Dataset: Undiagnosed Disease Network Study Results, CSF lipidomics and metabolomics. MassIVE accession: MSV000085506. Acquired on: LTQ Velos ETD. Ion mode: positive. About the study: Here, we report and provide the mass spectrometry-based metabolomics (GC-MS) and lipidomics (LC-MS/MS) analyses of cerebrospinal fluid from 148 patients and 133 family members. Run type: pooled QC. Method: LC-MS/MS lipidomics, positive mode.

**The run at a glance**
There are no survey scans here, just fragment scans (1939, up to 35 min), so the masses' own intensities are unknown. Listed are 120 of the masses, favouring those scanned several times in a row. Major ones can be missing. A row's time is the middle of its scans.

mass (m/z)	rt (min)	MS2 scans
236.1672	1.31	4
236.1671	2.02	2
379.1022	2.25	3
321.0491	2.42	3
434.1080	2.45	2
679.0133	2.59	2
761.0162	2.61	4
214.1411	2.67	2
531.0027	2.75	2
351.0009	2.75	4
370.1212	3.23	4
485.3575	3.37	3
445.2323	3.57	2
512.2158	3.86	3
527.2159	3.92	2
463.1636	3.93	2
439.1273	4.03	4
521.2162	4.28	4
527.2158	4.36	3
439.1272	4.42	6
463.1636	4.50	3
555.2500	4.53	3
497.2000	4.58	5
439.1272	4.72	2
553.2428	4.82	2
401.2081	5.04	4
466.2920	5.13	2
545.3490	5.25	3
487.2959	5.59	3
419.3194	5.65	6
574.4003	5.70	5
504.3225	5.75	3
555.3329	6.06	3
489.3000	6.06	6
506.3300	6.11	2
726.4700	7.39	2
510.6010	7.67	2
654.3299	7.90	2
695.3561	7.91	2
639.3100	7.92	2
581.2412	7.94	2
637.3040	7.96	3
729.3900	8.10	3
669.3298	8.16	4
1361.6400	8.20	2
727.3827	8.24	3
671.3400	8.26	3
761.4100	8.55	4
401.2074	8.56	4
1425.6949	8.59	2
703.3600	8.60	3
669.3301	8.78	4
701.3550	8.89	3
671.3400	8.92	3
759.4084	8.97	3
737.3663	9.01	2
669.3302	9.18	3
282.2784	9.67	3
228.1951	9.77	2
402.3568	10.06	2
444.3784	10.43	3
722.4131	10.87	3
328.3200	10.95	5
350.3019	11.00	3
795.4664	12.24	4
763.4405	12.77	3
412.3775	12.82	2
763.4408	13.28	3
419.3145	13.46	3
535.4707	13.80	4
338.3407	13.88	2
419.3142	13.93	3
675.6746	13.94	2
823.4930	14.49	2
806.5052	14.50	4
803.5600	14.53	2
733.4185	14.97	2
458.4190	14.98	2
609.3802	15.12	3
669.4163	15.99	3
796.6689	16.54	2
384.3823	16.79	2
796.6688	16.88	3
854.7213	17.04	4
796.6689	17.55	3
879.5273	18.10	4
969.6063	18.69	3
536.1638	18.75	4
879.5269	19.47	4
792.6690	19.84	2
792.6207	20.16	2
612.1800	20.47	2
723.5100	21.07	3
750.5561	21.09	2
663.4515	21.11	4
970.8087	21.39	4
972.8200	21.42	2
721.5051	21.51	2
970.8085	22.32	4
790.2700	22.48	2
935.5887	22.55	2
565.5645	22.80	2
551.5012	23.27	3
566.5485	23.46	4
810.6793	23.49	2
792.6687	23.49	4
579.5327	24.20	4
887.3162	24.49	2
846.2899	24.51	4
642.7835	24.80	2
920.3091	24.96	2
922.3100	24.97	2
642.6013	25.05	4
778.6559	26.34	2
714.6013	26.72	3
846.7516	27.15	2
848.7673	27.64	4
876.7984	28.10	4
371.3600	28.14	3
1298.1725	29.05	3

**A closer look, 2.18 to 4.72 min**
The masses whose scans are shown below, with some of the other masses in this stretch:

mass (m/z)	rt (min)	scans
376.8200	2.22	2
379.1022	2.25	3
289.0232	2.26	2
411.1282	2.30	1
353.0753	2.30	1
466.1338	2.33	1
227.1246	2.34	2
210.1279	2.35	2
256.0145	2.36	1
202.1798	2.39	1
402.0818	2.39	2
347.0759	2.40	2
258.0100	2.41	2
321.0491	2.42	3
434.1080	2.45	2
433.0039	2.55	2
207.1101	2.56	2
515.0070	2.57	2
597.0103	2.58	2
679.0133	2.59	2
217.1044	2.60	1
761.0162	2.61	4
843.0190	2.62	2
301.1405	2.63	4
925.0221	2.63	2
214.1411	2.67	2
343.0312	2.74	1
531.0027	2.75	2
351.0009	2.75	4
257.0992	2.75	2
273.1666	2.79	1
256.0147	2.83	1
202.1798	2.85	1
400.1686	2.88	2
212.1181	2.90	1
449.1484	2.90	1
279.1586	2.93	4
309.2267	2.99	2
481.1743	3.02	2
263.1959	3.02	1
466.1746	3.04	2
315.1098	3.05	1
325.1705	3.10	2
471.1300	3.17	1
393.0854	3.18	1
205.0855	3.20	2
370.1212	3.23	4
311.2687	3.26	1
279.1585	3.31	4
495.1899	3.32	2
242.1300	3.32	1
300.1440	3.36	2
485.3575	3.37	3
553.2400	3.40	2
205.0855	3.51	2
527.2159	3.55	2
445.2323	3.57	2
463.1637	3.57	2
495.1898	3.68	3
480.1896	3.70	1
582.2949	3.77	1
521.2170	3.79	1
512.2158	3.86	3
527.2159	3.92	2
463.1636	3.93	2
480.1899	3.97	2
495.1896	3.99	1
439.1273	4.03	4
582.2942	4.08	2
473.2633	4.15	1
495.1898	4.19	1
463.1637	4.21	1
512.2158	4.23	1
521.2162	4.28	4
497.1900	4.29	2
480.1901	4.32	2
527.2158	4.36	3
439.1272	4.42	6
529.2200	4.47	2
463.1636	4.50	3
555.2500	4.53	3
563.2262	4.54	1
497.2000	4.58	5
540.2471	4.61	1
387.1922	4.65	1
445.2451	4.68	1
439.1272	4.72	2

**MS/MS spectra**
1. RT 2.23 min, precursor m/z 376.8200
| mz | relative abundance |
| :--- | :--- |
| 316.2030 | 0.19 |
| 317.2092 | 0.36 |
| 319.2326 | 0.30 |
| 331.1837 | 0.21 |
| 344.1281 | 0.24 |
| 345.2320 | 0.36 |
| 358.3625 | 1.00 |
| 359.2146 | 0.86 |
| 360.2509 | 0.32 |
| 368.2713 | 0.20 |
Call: Likely inorganic or metal-containing ion. A better scan would help confirm this.

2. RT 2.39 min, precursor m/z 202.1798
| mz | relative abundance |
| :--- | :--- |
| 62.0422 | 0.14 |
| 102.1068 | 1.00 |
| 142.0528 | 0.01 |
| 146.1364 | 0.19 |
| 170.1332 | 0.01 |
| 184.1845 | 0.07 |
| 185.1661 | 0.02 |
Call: Best ion formula, uncertain: C11H24NO2+. Some main peaks are unassigned, so the spectrum may be mixed.

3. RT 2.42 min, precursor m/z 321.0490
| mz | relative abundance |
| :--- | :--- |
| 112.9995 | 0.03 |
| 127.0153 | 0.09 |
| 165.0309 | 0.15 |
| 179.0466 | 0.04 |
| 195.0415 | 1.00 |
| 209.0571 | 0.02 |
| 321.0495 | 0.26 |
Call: Ranked ion formulas (unconfirmed): C8H19O9P2+ 0.74; C14H15ClNaO5+ 0.16. Top candidate: [M+H]+ of C8H18O9P2. Assuming C8H19O9P2+: fragments: 195.0415 C6H12O5P+, 165.0309 C5H10O4P+, 127.0153 C2H8O4P+.

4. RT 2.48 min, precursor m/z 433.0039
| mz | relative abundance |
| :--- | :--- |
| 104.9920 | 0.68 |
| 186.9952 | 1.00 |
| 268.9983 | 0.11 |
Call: Likely salt cluster ion: C10H15O10Na6+.

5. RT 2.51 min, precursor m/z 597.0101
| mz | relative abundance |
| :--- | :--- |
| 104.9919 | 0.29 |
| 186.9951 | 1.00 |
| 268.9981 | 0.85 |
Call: Likely salt cluster ion: C14H21O14Na8+.

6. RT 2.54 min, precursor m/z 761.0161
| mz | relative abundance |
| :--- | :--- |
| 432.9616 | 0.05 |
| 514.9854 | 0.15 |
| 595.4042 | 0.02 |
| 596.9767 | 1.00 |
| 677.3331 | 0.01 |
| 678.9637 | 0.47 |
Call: Likely salt cluster ion: C18H27O18Na10+. A better scan would help confirm this.

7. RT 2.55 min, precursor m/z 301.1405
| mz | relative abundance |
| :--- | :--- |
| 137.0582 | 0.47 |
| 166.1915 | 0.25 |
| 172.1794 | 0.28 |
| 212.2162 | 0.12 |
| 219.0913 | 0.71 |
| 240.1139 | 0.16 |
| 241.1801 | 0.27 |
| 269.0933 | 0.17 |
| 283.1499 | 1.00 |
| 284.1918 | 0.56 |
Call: Best ion formula, uncertain: C16H22NaO4+. A better scan would help confirm this.

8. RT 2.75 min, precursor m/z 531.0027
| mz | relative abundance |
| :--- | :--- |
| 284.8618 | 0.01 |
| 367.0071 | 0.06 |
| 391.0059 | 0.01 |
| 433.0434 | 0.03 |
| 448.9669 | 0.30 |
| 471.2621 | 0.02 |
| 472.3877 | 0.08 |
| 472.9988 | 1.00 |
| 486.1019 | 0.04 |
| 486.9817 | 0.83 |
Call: Likely inorganic or metal-containing ion. A better scan would help confirm this.

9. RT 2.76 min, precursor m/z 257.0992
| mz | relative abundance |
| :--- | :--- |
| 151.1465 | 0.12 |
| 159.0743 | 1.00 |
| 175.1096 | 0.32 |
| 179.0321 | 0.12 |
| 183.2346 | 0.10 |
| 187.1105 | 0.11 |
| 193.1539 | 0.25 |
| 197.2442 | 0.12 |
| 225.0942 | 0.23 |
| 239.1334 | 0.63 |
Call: Unassigned.

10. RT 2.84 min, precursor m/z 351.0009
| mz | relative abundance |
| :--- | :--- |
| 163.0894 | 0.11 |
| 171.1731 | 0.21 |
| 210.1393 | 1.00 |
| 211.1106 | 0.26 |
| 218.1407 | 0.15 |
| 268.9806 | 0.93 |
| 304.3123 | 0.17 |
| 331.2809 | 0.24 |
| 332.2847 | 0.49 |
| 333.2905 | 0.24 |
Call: Likely salt cluster ion: C8H12O8Na5+. A better scan would help confirm this.

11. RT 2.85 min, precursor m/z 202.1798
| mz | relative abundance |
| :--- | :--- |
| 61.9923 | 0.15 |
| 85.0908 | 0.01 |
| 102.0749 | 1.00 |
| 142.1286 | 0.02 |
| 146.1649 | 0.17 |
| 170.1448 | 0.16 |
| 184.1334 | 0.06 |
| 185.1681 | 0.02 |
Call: Best ion formula, uncertain: C11H24NO2+. Some main peaks are unassigned, so the spectrum may be mixed.

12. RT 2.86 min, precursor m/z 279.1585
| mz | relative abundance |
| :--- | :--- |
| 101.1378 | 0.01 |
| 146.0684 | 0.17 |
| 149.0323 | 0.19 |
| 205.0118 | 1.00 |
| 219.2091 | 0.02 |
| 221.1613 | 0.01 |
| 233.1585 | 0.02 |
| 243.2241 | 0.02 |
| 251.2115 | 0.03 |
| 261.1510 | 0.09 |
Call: The ion is C16H23O4+. A better scan would help confirm this. Some main peaks are unassigned, so the spectrum may be mixed.

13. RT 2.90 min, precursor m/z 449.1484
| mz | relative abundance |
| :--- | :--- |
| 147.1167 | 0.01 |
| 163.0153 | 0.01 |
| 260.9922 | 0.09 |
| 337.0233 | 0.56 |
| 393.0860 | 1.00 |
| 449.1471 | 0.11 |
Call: Ranked ion formulas (unconfirmed): C19H31O8P2+ 0.09. Mass differences fit C4H8 to 393.0860.

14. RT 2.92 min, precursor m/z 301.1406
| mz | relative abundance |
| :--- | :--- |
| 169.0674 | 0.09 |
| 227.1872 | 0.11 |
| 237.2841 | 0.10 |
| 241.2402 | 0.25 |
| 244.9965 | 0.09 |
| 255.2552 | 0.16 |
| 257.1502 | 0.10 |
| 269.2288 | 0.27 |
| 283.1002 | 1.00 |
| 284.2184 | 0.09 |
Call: The ion is C16H22NaO4+. This ion alone may not settle the call.

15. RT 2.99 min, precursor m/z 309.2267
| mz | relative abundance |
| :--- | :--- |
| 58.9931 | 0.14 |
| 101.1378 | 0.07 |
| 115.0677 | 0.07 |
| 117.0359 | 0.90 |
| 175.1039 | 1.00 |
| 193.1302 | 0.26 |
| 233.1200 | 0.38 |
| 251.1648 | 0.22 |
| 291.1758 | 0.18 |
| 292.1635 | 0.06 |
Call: The ion is C15H33O6+. A better scan would help confirm this. Some main peaks are unassigned, so the spectrum may be mixed.

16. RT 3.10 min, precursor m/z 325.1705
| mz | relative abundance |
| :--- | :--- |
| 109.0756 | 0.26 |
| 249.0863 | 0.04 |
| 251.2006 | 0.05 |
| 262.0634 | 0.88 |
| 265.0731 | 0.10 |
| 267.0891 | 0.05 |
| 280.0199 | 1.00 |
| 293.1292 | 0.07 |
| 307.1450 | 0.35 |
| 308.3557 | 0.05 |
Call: The ion is C20H22FN2O+. A better scan would help confirm this. Some main peaks are unassigned, so the spectrum may be mixed.

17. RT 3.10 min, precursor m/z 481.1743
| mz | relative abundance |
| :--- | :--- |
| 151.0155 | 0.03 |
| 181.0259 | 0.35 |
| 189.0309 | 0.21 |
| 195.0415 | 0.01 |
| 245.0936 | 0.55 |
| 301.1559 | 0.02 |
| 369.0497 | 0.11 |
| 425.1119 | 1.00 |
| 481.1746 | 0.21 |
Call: Ranked ion formulas (unconfirmed): C20H35O9P2+ 0.17. Mass differences fit C4H8 to 425.1119.

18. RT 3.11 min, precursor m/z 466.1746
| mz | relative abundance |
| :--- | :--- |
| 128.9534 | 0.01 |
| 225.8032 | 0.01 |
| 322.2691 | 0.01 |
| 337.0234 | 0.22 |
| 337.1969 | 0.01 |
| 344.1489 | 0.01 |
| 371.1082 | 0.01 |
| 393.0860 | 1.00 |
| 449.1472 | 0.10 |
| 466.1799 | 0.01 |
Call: Ranked ion formulas (unconfirmed): C28H24N3O4+ 0.89. Top candidate: [M+H]+ of C28H23N3O4. Assuming C28H24N3O4+: fragments: 449.1472 C28H21N2O4+, 393.0860 C24H13N2O4+.

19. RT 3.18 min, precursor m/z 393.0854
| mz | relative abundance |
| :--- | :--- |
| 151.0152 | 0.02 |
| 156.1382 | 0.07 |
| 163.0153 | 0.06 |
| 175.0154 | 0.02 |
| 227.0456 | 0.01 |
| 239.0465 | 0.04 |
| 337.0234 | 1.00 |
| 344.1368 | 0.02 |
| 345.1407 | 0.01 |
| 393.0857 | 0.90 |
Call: Mass differences fit C4H8 to 337.0234. Fragments with one fitting formula: 156.1382 C9H18NO+.

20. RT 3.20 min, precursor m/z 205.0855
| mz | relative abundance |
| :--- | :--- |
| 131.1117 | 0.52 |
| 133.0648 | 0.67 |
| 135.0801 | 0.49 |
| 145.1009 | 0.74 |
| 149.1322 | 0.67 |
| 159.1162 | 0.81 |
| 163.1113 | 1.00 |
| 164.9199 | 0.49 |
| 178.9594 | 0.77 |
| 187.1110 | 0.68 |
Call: Best ion formula, uncertain: C12H13O3+. A better scan would help confirm this.

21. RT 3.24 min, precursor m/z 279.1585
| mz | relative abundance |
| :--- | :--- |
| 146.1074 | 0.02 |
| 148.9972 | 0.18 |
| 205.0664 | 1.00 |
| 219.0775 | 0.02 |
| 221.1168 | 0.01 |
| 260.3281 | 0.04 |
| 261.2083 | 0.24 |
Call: Best ion formula, uncertain: C16H23O4+. A better scan would help confirm this. Some main peaks are unassigned, so the spectrum may be mixed.

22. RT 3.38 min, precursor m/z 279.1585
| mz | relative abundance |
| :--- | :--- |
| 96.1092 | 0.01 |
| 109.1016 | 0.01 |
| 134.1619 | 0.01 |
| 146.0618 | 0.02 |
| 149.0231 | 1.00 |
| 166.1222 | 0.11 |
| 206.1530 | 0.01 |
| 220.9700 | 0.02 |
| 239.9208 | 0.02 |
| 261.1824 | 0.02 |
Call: Likely formula C16H22O4 ([M+H]+, ion C16H23O4+).
Annotated peaks: m/z 149.0231 C8H5O3+

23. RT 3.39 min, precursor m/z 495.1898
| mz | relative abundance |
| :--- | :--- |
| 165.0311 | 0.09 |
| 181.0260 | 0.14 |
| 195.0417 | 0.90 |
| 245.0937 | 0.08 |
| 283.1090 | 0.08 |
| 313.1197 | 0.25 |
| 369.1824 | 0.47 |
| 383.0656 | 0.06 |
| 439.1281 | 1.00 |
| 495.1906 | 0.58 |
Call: Ranked ion formulas (unconfirmed): C21H37O9P2+ 0.59. Top candidate: [M+H]+ of C21H36O9P2. Assuming C21H37O9P2+: fragment formulas: 439.1281 C17H29O9P2+, 383.0656 C13H21O9P2+, 369.1824 C19H30O5P+, 313.1197 C15H22O5P+, 283.1090 C14H20O4P+, 245.0937 C11H18O4P+, 195.0417 C6H12O5P+, 181.0260 C5H10O5P+, 165.0311 C5H10O4P+. Mass differences fit C4H8 to 439.1281.

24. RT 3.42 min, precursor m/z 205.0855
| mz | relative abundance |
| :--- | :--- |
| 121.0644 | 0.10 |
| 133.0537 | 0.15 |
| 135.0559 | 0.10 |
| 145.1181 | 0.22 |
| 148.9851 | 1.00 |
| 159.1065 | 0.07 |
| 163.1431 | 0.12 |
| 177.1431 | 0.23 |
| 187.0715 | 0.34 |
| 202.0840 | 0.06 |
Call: Best ion formula, uncertain: C12H13O3+. A better scan would help confirm this. Some main peaks are unassigned, so the spectrum may be mixed.

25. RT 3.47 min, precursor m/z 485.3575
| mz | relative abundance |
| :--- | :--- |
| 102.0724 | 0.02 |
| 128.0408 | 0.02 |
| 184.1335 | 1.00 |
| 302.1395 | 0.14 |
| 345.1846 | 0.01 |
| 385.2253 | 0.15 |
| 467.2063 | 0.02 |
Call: Likely formula C26H48N2O6 ([M+H]+, ion C26H49N2O6+). A better scan would help confirm this.
Structure candidates for C26H48N2O6 [M+H]+, most likely first: CC1(C)CC(OC(=O)CCC(=O)OC2CC(C)(C)N(CCO)C(C)(C)C2)CC(C)(C)N1CCO (0.18); CC1(C)CC(O)CC(C)(C)N1CCOC(=O)CCC(=O)OCCN1C(C)(C)CC(O)CC1(C)C (in silico) (0.07); CCON1C(C)(C)CC(OC(=O)CCC(=O)OC2CC(C)(C)N(OCC)C(C)(C)C2)CC1(C)C (0.05); CC(O)N1C(C)(C)CC(OC(=O)CCC(=O)OC2CC(C)(C)N(C(C)O)C(C)(C)C2)CC1(C)C (0.04); other (0.66)
Annotated peaks: m/z 184.1335 C10H18NO2+

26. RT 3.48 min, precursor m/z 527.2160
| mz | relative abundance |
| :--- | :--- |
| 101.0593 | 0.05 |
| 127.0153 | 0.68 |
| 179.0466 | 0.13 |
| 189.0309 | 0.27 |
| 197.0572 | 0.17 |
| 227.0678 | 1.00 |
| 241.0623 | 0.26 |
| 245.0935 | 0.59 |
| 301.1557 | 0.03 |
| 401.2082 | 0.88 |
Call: Likely formula C22H40O10P2 ([M+H]+, ion C22H41O10P2+).
Structure candidates for C22H40O10P2 [M+H]+, most likely first: COP(=O)(OC)OCC(CO)(CO)COP(=O)(OC)Oc1ccc(C(C)(C)C)cc1C(C)(C)C (in silico) (0.14); other (0.86)
Annotated peaks: m/z 401.2082 C20H34O6P+; m/z 245.0935 C11H18O4P+; m/z 241.0623 C11H14O4P+; m/z 227.0678 C7H16O6P+; m/z 197.0572 C6H14O5P+; m/z 189.0309 C7H10O4P+; m/z 179.0466 C6H12O4P+; m/z 127.0153 C2H8O4P+; m/z 101.0593 C5H9O2+

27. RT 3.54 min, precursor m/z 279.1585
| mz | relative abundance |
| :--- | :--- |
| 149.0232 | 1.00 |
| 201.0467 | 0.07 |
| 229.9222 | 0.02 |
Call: Likely formula C16H22O4 ([M+H]+, ion C16H23O4+). Likely class: Benzene and substituted derivatives.
Annotated peaks: m/z 149.0232 C8H5O3+

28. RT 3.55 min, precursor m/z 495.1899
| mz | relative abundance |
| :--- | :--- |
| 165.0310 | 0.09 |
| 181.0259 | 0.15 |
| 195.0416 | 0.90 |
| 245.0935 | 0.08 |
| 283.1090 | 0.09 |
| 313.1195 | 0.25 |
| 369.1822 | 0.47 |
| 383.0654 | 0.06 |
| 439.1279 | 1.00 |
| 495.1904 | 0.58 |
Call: Ranked ion formulas (unconfirmed): C21H37O9P2+ 0.59. Top candidate: [M+H]+ of C21H36O9P2. Assuming C21H37O9P2+: peaks explained: 439.1279 C17H29O9P2+, 383.0654 C13H21O9P2+, 369.1822 C19H30O5P+, 313.1195 C15H22O5P+, 283.1090 C14H20O4P+, 245.0935 C11H18O4P+, 195.0416 C6H12O5P+, 181.0259 C5H10O5P+, 165.0310 C5H10O4P+. Mass differences fit C4H8 to 439.1279.

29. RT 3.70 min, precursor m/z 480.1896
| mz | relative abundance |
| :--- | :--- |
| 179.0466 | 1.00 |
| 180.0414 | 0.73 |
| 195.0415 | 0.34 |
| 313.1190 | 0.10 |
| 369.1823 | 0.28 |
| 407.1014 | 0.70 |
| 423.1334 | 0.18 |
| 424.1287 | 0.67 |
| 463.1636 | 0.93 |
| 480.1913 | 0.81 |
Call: Mass differences fit NH3 to 463.1636, C4H8 to 424.1287.

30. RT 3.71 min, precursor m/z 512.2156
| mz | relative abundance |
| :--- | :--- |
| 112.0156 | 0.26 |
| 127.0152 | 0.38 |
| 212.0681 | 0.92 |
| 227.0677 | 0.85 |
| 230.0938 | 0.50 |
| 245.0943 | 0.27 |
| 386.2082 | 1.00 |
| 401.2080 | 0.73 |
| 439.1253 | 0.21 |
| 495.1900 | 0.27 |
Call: Ranked ion formulas (unconfirmed): C21H40NO9P2+ 0.83; C23H40KNO7P+ 0.11. Assuming C21H40NO9P2+: fragment formulas: 495.1900 C21H37O9P2+, 401.2080 C20H34O6P+, 386.2082 C19H33NO5P+, 245.0943 C11H18O4P+, 230.0938 C10H17NO3P+, 227.0677 C7H16O6P+, 212.0681 C6H15NO5P+, 127.0152 C2H8O4P+, 112.0156 CH7NO3P+. Mass differences fit NH3 to 495.1900.

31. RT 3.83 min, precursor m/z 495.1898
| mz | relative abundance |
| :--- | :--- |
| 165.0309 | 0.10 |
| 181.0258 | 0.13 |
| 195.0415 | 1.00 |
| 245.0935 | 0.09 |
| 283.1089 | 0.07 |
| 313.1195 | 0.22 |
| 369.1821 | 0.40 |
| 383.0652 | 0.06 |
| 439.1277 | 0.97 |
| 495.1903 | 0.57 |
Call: Ranked ion formulas (unconfirmed): C21H37O9P2+ 0.77. Top candidate: [M+H]+ of C21H36O9P2. Assuming C21H37O9P2+: fragment formulas: 439.1277 C17H29O9P2+, 383.0652 C13H21O9P2+, 369.1821 C19H30O5P+, 313.1195 C15H22O5P+, 283.1089 C14H20O4P+, 245.0935 C11H18O4P+, 195.0415 C6H12O5P+, 181.0258 C5H10O5P+, 165.0309 C5H10O4P+. Mass differences fit C4H8 to 439.1277.

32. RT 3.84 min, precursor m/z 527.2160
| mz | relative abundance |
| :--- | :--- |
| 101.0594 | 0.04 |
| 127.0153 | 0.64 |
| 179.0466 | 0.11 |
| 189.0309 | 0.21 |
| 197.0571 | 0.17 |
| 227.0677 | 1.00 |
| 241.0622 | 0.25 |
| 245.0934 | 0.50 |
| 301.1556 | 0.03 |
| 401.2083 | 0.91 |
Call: Likely formula C22H40O10P2 ([M+H]+, ion C22H41O10P2+).
Structure candidates for C22H40O10P2 [M+H]+, most likely first: COP(=O)(OC)OCC(CO)(CO)COP(=O)(OC)Oc1ccc(C(C)(C)C)cc1C(C)(C)C (in silico) (0.14); other (0.86)
Annotated peaks: m/z 401.2083 C20H34O6P+; m/z 245.0934 C11H18O4P+; m/z 241.0622 C11H14O4P+; m/z 227.0677 C7H16O6P+; m/z 197.0571 C6H14O5P+; m/z 189.0309 C7H10O4P+; m/z 179.0466 C6H12O4P+; m/z 127.0153 C2H8O4P+; m/z 101.0594 C5H9O2+

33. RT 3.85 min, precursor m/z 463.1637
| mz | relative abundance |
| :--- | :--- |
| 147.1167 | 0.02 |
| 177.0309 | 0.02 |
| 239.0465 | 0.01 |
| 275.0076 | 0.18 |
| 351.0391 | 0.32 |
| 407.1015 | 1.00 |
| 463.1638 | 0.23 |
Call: Ranked ion formulas (unconfirmed): C20H33O8P2+ 0.18. Mass differences fit C4H8 to 407.1015.

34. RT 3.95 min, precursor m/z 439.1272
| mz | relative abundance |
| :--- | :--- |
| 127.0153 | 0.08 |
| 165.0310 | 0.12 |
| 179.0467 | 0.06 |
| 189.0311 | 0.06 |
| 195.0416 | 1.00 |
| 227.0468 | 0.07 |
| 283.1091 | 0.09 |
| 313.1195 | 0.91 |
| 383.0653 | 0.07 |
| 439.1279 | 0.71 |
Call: Ranked ion formulas (unconfirmed): C17H29O9P2+ 0.29; C22H25NaO6P+ 0.08.

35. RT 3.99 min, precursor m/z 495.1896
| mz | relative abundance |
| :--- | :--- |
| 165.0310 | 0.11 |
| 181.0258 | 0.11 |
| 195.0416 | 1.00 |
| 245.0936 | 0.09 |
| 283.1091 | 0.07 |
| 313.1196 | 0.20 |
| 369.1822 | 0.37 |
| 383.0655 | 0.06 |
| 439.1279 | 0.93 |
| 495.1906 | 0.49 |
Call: Ranked ion formulas (unconfirmed): C21H37O9P2+ 0.85. Top candidate: [M+H]+ of C21H36O9P2. Assuming C21H37O9P2+: fragments: 439.1279 C17H29O9P2+, 383.0655 C13H21O9P2+, 369.1822 C19H30O5P+, 313.1196 C15H22O5P+, 283.1091 C14H20O4P+, 245.0936 C11H18O4P+, 195.0416 C6H12O5P+, 181.0258 C5H10O5P+, 165.0310 C5H10O4P+. Mass differences fit C4H8 to 439.1279.

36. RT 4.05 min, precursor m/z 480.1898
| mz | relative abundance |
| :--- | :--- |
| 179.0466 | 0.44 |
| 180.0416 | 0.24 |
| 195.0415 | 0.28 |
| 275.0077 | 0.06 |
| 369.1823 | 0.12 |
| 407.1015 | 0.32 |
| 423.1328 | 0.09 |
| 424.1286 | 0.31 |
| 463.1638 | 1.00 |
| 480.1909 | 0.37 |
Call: Ranked ion formulas (unconfirmed): C20H36NO8P2+ 0.32. Mass differences fit NH3 to 463.1638, C4H8 to 424.1286.

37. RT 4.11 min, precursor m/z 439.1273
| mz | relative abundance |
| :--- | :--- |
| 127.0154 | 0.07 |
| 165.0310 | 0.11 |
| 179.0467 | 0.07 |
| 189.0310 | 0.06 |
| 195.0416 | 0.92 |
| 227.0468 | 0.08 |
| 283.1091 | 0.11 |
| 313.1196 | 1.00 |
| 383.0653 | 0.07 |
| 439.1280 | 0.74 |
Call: Ranked ion formulas (unconfirmed): C17H29O9P2+ 0.25.

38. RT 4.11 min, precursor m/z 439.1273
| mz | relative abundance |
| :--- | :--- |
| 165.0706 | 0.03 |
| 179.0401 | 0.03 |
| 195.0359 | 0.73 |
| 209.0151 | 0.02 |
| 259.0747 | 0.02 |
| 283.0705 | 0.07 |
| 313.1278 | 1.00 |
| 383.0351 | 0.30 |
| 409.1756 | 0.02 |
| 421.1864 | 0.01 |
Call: Ranked ion formulas (unconfirmed): C18H23N4O7S+ 0.27.

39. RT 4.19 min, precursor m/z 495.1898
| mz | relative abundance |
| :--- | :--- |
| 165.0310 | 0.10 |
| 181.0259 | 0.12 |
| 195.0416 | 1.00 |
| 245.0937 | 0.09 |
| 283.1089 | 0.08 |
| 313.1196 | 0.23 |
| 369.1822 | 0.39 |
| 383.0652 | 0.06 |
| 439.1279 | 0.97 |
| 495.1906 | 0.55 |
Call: Ranked ion formulas (unconfirmed): C21H37O9P2+ 0.79. Top candidate: [M+H]+ of C21H36O9P2. Assuming C21H37O9P2+: fragment formulas: 439.1279 C17H29O9P2+, 383.0652 C13H21O9P2+, 369.1822 C19H30O5P+, 313.1196 C15H22O5P+, 283.1089 C14H20O4P+, 245.0937 C11H18O4P+, 195.0416 C6H12O5P+, 181.0259 C5H10O5P+, 165.0310 C5H10O4P+. Mass differences fit C4H8 to 439.1279.

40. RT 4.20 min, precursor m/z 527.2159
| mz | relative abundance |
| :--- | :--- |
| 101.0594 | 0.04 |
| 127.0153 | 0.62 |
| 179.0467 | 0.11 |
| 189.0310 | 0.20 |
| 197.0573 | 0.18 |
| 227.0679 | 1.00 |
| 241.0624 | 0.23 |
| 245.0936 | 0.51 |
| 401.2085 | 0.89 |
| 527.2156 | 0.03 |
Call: Likely formula C22H40O10P2 ([M+H]+, ion C22H41O10P2+).
Structure candidates for C22H40O10P2 [M+H]+, most likely first: COP(=O)(OC)OCC(CO)(CO)COP(=O)(OC)Oc1ccc(C(C)(C)C)cc1C(C)(C)C (in silico) (0.14); other (0.86)
Annotated peaks: m/z 527.2156 C22H41O10P2+ (precursor); m/z 401.2085 C20H34O6P+; m/z 245.0936 C11H18O4P+; m/z 241.0624 C11H14O4P+; m/z 227.0679 C7H16O6P+; m/z 197.0573 C6H14O5P+; m/z 189.0310 C7H10O4P+; m/z 179.0467 C6H12O4P+; m/z 127.0153 C2H8O4P+; m/z 101.0594 C5H9O2+

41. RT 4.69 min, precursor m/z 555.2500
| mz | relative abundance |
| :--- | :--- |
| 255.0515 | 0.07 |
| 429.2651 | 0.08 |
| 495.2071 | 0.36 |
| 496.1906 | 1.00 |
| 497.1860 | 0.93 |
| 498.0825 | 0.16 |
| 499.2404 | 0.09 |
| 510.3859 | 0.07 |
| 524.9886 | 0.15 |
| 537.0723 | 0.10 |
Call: Ranked ion formulas (unconfirmed): C33H36ClN4O2+ 0.11.

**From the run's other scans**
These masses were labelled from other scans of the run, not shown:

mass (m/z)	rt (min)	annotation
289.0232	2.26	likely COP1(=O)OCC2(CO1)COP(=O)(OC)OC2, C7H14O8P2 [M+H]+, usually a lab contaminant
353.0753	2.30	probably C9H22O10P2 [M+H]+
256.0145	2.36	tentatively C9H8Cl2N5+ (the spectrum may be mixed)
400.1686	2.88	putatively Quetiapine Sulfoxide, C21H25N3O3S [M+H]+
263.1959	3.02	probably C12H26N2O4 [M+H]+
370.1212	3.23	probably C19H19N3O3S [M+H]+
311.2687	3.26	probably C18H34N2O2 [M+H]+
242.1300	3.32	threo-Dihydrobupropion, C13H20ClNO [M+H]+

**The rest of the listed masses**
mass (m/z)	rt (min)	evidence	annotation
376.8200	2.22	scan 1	probably an inorganic or metal-containing ion
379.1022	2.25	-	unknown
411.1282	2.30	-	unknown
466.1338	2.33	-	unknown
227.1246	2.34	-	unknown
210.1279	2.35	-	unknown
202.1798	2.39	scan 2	tentatively C11H24NO2+ (the spectrum may be mixed)
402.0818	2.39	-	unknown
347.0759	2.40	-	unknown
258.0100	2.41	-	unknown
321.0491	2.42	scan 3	unknown
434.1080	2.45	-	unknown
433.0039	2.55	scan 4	probably a salt cluster ion
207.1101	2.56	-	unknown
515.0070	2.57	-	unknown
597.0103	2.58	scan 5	probably a salt cluster ion
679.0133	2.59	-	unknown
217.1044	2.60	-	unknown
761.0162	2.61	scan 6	probably a salt cluster ion
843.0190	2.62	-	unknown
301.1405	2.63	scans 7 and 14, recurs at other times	tentatively C16H22NaO4+ (perhaps background, or a peak's tail)
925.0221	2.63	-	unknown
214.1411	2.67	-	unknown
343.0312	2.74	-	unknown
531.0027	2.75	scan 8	probably an inorganic or metal-containing ion
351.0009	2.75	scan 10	probably a salt cluster ion
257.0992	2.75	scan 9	unknown
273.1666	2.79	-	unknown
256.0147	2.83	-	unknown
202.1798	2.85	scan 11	tentatively C11H24NO2+ (the spectrum may be mixed)
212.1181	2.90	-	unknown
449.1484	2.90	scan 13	unknown
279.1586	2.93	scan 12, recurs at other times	probably C16H23O4+ (the spectrum may be mixed) (perhaps background, or a peak's tail)
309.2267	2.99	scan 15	probably C15H33O6+ (the spectrum may be mixed)
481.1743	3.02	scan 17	unknown
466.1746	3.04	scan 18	unknown
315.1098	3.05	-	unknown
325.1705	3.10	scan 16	probably C20H22FN2O+ (the spectrum may be mixed)
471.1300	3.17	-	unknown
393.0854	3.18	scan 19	unknown
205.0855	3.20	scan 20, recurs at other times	tentatively C12H13O3+ (perhaps background, or a peak's tail)
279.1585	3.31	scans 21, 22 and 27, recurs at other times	probably C16H22O4 [M+H]+ (perhaps background, or a peak's tail)
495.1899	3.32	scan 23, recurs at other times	unknown (perhaps background, or a peak's tail)
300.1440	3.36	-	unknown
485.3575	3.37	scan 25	probably C26H48N2O6 [M+H]+
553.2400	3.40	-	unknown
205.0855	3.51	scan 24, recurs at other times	tentatively C12H13O3+ (the spectrum may be mixed) (perhaps background, or a peak's tail)
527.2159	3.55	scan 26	probably C22H40O10P2 [M+H]+
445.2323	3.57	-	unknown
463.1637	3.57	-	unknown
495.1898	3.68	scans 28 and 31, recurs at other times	unknown (perhaps background, or a peak's tail)
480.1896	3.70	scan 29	unknown
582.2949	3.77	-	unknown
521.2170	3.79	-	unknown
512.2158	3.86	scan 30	unknown
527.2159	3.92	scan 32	probably C22H40O10P2 [M+H]+
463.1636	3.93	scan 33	unknown
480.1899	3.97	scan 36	unknown
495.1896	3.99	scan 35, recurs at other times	unknown (perhaps background, or a peak's tail)
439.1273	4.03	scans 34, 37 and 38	unknown
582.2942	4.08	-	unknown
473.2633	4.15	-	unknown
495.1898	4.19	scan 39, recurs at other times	unknown (perhaps background, or a peak's tail)
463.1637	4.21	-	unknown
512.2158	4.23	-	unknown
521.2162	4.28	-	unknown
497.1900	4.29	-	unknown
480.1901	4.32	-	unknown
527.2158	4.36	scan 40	probably C22H40O10P2 [M+H]+
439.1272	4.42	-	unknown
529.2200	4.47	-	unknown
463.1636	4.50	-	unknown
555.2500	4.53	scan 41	unknown
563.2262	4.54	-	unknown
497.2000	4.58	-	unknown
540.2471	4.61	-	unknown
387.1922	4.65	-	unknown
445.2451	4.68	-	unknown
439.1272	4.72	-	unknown